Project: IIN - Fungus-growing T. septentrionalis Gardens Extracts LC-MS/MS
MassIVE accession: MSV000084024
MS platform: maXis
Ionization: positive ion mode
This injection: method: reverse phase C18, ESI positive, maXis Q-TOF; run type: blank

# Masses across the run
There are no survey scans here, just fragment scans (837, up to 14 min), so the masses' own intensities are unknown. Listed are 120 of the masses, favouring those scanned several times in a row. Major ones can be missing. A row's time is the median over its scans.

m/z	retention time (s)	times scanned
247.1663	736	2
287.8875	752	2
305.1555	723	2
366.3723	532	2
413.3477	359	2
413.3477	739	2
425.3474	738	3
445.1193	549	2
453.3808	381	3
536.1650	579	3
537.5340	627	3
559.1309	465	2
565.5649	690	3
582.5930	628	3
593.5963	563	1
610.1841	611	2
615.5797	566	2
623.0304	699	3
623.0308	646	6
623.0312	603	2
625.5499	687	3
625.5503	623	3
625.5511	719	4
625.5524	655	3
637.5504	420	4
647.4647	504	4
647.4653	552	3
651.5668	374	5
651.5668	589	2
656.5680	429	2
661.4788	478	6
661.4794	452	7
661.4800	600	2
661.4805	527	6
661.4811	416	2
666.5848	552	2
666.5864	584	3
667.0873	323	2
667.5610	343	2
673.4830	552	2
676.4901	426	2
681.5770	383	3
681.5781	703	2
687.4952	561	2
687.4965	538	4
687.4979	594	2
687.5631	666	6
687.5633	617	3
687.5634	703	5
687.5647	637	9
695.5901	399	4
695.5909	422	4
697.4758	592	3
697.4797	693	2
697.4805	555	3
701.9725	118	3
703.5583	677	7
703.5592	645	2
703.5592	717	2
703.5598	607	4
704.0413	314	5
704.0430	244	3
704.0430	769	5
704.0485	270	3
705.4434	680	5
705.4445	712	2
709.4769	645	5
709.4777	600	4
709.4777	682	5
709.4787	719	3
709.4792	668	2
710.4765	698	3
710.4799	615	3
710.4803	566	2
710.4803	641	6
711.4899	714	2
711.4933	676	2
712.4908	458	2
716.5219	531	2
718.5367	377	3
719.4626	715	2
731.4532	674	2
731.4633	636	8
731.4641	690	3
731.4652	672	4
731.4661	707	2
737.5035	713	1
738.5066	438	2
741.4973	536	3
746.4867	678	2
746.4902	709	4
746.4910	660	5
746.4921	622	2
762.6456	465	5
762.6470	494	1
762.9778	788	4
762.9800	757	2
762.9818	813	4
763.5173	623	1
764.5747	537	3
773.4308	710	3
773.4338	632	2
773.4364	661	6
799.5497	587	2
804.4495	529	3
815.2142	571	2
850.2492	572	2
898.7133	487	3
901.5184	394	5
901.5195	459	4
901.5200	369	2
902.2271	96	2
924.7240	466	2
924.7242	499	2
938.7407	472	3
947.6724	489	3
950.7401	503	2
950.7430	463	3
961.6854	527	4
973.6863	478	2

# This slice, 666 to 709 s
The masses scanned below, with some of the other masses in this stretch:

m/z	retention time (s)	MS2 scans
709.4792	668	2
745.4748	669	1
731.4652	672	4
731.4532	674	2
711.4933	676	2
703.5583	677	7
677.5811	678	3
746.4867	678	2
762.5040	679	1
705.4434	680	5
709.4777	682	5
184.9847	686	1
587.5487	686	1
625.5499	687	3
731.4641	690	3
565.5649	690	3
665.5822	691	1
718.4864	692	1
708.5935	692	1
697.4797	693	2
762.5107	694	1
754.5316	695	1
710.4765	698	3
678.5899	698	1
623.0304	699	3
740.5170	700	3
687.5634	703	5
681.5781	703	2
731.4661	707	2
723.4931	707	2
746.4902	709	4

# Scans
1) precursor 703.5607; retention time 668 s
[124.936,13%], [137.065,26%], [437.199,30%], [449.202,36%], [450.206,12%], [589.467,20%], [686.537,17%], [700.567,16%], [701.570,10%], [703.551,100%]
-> Mass differences fit NH3 to 686.537. No confident formula. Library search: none.

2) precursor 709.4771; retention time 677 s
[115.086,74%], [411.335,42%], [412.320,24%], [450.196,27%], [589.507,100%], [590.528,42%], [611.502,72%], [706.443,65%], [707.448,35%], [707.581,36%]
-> Tentative composition C38H71NaO8P+. This scan alone may not settle the call.

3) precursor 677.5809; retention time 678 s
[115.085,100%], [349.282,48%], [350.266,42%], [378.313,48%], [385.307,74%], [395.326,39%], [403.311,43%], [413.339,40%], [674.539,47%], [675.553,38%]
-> By mass alone: 115.085 C5H11N2O+. No confident formula. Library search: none.

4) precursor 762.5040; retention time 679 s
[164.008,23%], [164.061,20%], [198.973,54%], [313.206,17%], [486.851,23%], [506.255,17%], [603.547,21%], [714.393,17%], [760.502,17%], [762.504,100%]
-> Tentative composition C41H74NNaO8P+.

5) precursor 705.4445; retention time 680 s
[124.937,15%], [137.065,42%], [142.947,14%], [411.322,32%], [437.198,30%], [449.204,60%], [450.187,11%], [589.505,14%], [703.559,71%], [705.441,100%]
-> No confident formula. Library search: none.

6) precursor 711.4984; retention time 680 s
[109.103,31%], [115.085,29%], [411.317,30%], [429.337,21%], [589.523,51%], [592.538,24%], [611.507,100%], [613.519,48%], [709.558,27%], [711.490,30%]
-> Mass differences fit H3PO4 to 613.519. By mass alone: 115.085 C5H11N2O+. No confident formula. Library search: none.

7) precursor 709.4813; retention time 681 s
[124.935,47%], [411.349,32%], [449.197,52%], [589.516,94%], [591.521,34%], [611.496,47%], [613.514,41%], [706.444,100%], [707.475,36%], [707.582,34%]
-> Tentative composition C38H71NaO8P+. This scan alone may not settle the call.

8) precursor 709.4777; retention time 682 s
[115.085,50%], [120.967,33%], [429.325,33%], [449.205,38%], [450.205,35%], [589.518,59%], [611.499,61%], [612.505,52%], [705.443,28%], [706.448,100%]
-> Tentative composition C38H71NaO8P+.

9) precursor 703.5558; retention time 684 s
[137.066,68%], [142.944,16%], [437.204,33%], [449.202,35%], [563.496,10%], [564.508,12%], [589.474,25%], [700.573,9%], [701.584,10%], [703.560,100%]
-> Tentative composition C40H76N2NaO6+. This ion alone may not settle the call.

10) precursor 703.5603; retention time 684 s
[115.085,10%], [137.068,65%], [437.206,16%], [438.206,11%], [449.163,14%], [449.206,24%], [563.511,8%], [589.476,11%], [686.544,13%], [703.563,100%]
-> [M+Na]+ of C40H76N2O6; a weak lead is CCCCCCCCCCCCCC(CC(=O)NC(CCCN)C(=O)O)OC(=O)C(O)CCCCCCCCC1CC1CCCCCC or something close to it. (p = 0.51). Likely class: Carboxylic acids and derivatives. This ion alone may not settle the call.
Assigned peaks: 137.068: C5H10N2NaO+; 589.476: C35H66NaO5+; 703.563: C40H76N2NaO6+ precursor

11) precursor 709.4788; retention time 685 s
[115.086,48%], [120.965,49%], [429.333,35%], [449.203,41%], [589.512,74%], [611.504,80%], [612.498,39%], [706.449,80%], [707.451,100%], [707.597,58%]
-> Tentative composition C38H71NaO8P+. This scan alone may not settle the call.

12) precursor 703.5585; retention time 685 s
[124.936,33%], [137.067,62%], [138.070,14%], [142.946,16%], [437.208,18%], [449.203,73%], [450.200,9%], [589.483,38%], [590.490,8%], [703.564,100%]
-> Composition C40H76N2NaO6+; not identified further. This ion alone may not settle the call.

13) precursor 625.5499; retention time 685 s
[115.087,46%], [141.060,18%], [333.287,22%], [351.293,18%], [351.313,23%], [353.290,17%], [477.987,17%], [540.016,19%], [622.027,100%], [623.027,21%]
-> By mass alone: 115.087 C5H11N2O+. No confident formula. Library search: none.

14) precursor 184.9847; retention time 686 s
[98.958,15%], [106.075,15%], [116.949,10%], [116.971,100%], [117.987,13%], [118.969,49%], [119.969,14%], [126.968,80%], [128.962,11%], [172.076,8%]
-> Reads as inorganic or metal-containing ion. (p = 0.80)

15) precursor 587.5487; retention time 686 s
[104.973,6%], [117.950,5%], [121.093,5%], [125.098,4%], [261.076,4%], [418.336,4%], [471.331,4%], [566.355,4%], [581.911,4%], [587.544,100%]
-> Tentative composition C36H72N2NaO2+. This ion alone may not settle the call.

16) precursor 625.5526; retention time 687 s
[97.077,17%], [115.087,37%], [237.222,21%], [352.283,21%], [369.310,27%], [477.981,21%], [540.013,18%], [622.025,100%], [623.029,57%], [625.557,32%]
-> By mass alone: 115.087 C5H11N2O+. No confident formula. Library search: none.

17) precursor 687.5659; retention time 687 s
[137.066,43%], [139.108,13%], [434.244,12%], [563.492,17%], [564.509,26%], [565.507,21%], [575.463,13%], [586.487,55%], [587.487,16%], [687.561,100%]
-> No confident formula. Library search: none.

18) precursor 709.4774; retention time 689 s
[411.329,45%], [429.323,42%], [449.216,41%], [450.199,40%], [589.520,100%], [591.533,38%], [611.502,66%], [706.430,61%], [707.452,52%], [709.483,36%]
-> Likely the lipid PA 35:2 (C38H71O8P, [M+Na]+).

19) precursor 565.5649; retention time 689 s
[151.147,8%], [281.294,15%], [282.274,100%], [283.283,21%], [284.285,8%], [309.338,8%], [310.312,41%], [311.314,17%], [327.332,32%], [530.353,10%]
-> Composition C36H73N2O2+; not identified further. This scan alone may not settle the call. Some main peaks are unassigned, so the spectrum may be mixed.

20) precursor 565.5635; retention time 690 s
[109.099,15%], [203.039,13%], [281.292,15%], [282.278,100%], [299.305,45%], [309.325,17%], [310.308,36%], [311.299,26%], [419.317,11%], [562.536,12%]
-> Likely N-[2-(hexadecanoylamino)ethyl]octadecanamide, CCCCCCCCCCCCCCCCCC(=O)NCCNC(=O)CCCCCCCCCCCCCCC or a close isomer (C36H72N2O2, [M+H]+). (p = 0.74). Likely class: Fatty Acyls. This scan alone may not settle the call.
Assigned peaks: 282.278: C18H36NO+; 299.305: C18H39N2O+; 309.325: C20H41N2+; 310.308: C20H40NO+

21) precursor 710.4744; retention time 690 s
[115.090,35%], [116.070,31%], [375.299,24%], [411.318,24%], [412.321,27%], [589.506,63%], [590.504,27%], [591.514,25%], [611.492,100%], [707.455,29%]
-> Tentative composition C38H71NaO8P+. The selected precursor is its M+1 isotope peak.

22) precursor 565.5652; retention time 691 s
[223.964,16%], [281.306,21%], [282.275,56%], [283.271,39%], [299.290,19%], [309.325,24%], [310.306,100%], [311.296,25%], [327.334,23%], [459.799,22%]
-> Composition C36H73N2O2+; not identified further. This scan alone may not settle the call. Some main peaks are unassigned, so the spectrum may be mixed.

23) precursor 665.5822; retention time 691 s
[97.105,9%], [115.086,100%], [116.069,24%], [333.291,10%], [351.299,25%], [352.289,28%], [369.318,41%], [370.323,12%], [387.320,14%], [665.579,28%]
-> Tentative composition C40H77N2O5+. (p = 0.59). Likely class: Carboxylic acids and derivatives.
Assigned peaks: 115.086: C5H11N2O+; 333.291: C21H37N2O+; 351.299: C21H39N2O2+; 387.320: C21H43N2O4+; 665.579: C40H77N2O5+ precursor
Possible structures for C40H76N2O5 [M+H]+ (probability): CCCCCCCCCCCCCC(CC(=O)NC(CCCN)C(=O)O)OC(=O)CCCCCCCCCC1CC1CCCCCC 0.20; CCCCCCCCCC=CCCCCCCCC(=O)OC(CCCCCCCC)CCCCCCC(=O)NC(CCCN)C(=O)O 0.18; something else 0.62

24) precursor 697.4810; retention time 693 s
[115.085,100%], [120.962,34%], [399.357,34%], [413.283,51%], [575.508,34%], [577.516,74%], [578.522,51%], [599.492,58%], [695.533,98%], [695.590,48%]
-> No confident formula. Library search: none.

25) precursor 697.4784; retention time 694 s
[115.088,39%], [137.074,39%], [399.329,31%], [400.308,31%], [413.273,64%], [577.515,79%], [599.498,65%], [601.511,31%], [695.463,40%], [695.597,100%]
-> Tentative composition C37H71NaO8P+.

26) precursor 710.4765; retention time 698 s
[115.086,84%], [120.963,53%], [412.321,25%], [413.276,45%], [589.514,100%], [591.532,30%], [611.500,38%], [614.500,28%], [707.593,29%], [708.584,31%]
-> By mass alone: 115.086 C5H11N2O+. No confident formula. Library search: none.

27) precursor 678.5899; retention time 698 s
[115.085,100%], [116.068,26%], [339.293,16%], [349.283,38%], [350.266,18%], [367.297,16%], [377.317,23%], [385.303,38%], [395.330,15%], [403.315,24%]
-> No confident formula. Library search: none.

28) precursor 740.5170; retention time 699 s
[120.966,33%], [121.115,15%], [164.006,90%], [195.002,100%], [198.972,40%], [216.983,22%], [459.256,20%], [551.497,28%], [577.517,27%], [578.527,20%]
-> Tentative composition C39H76NNaO8P+. (p = 0.57).
Assigned peaks: 195.002: C3H9NaO6P+

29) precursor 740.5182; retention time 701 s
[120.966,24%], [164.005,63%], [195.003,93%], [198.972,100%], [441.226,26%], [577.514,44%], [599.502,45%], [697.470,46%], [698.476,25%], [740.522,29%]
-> Tentative composition C39H76NNaO8P+. (p = 0.57).
Assigned peaks: 195.003: C3H9NaO6P+; 599.502: C37H68NaO4+; 698.476: C36H70NNaO8P+ loss of C3H6; 740.522: C39H76NNaO8P+ precursor

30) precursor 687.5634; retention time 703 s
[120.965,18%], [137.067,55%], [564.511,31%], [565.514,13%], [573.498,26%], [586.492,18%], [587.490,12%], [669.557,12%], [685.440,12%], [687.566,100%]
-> Composition C40H76N2NaO5+; not identified further. This ion alone may not settle the call.

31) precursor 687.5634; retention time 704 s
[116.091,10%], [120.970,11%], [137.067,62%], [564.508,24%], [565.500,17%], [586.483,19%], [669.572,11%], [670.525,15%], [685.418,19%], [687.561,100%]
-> Composition C40H76N2NaO5+; not identified further. This ion alone may not settle the call.

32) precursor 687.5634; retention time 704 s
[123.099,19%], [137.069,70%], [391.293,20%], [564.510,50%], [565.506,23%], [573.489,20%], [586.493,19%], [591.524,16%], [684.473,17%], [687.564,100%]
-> C40H76N2NaO5+; most likely C40H76N2O5 as [M+Na]+. No structure assigned. (p = 0.81). Likely class: Carboxylic acids and derivatives. This ion alone may not settle the call.
Assigned peaks: 137.069: C5H10N2NaO+; 687.564: C40H76N2NaO5+ precursor

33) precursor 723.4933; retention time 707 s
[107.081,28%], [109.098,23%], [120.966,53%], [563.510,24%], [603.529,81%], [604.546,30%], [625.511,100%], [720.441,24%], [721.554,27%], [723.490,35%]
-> Tentative composition C39H73NaO8P+.

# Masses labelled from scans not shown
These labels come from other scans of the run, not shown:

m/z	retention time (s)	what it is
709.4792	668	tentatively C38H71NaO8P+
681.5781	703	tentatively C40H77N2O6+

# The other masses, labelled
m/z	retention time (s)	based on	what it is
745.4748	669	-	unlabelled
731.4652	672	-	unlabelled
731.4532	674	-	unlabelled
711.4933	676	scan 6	unlabelled
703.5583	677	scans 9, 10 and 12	tentatively CCCCCCCCCCCCCC(CC(=O)NC(CCCN)C(=O)O)OC(=O)C(O)CCCCCCCCC1CC1CCCCCC or an isomer, C40H76N2O6 [M+Na]+
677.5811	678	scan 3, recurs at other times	unlabelled (perhaps background, or a peak's tail)
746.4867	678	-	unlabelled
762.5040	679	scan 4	tentatively C41H74NNaO8P+
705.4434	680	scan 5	unlabelled
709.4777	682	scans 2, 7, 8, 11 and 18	likely PA 35:2, C38H71O8P [M+Na]+
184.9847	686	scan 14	probably an inorganic or metal-containing ion
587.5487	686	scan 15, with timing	probably [M+Na]+ of the molecule that gives 565.5649 (likely N-[2-(hexadecanoylamino)ethyl]octadecanamide or an isomer), usually a lab contaminant
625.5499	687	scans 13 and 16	unlabelled
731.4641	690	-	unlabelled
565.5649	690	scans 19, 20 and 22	likely N-[2-(hexadecanoylamino)ethyl]octadecanamide or an isomer, C36H72N2O2 [M+H]+, usually a lab contaminant
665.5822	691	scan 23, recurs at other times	tentatively C40H77N2O5+ (perhaps background, or a peak's tail)
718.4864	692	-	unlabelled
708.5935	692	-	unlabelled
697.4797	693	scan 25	tentatively C37H71NaO8P+
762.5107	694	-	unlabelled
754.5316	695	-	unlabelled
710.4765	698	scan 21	perhaps an isotope peak of C38H71NaO8P+
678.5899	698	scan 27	unlabelled
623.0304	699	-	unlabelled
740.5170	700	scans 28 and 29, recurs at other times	tentatively C39H76NNaO8P+ (perhaps background, or a peak's tail)
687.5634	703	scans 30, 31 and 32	probably C40H76N2O5 [M+Na]+
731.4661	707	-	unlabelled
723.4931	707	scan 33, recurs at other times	tentatively C39H73NaO8P+ (perhaps background, or a peak's tail)
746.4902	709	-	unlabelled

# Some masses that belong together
- At 690 s, 2 masses probably come from one molecule, likely N-[2-(hexadecanoylamino)ethyl]octadecanamide or an isomer (C36H72N2O2), usually a lab contaminant: 565.5649 [M+H]+ and 587.5487 [M+Na]+.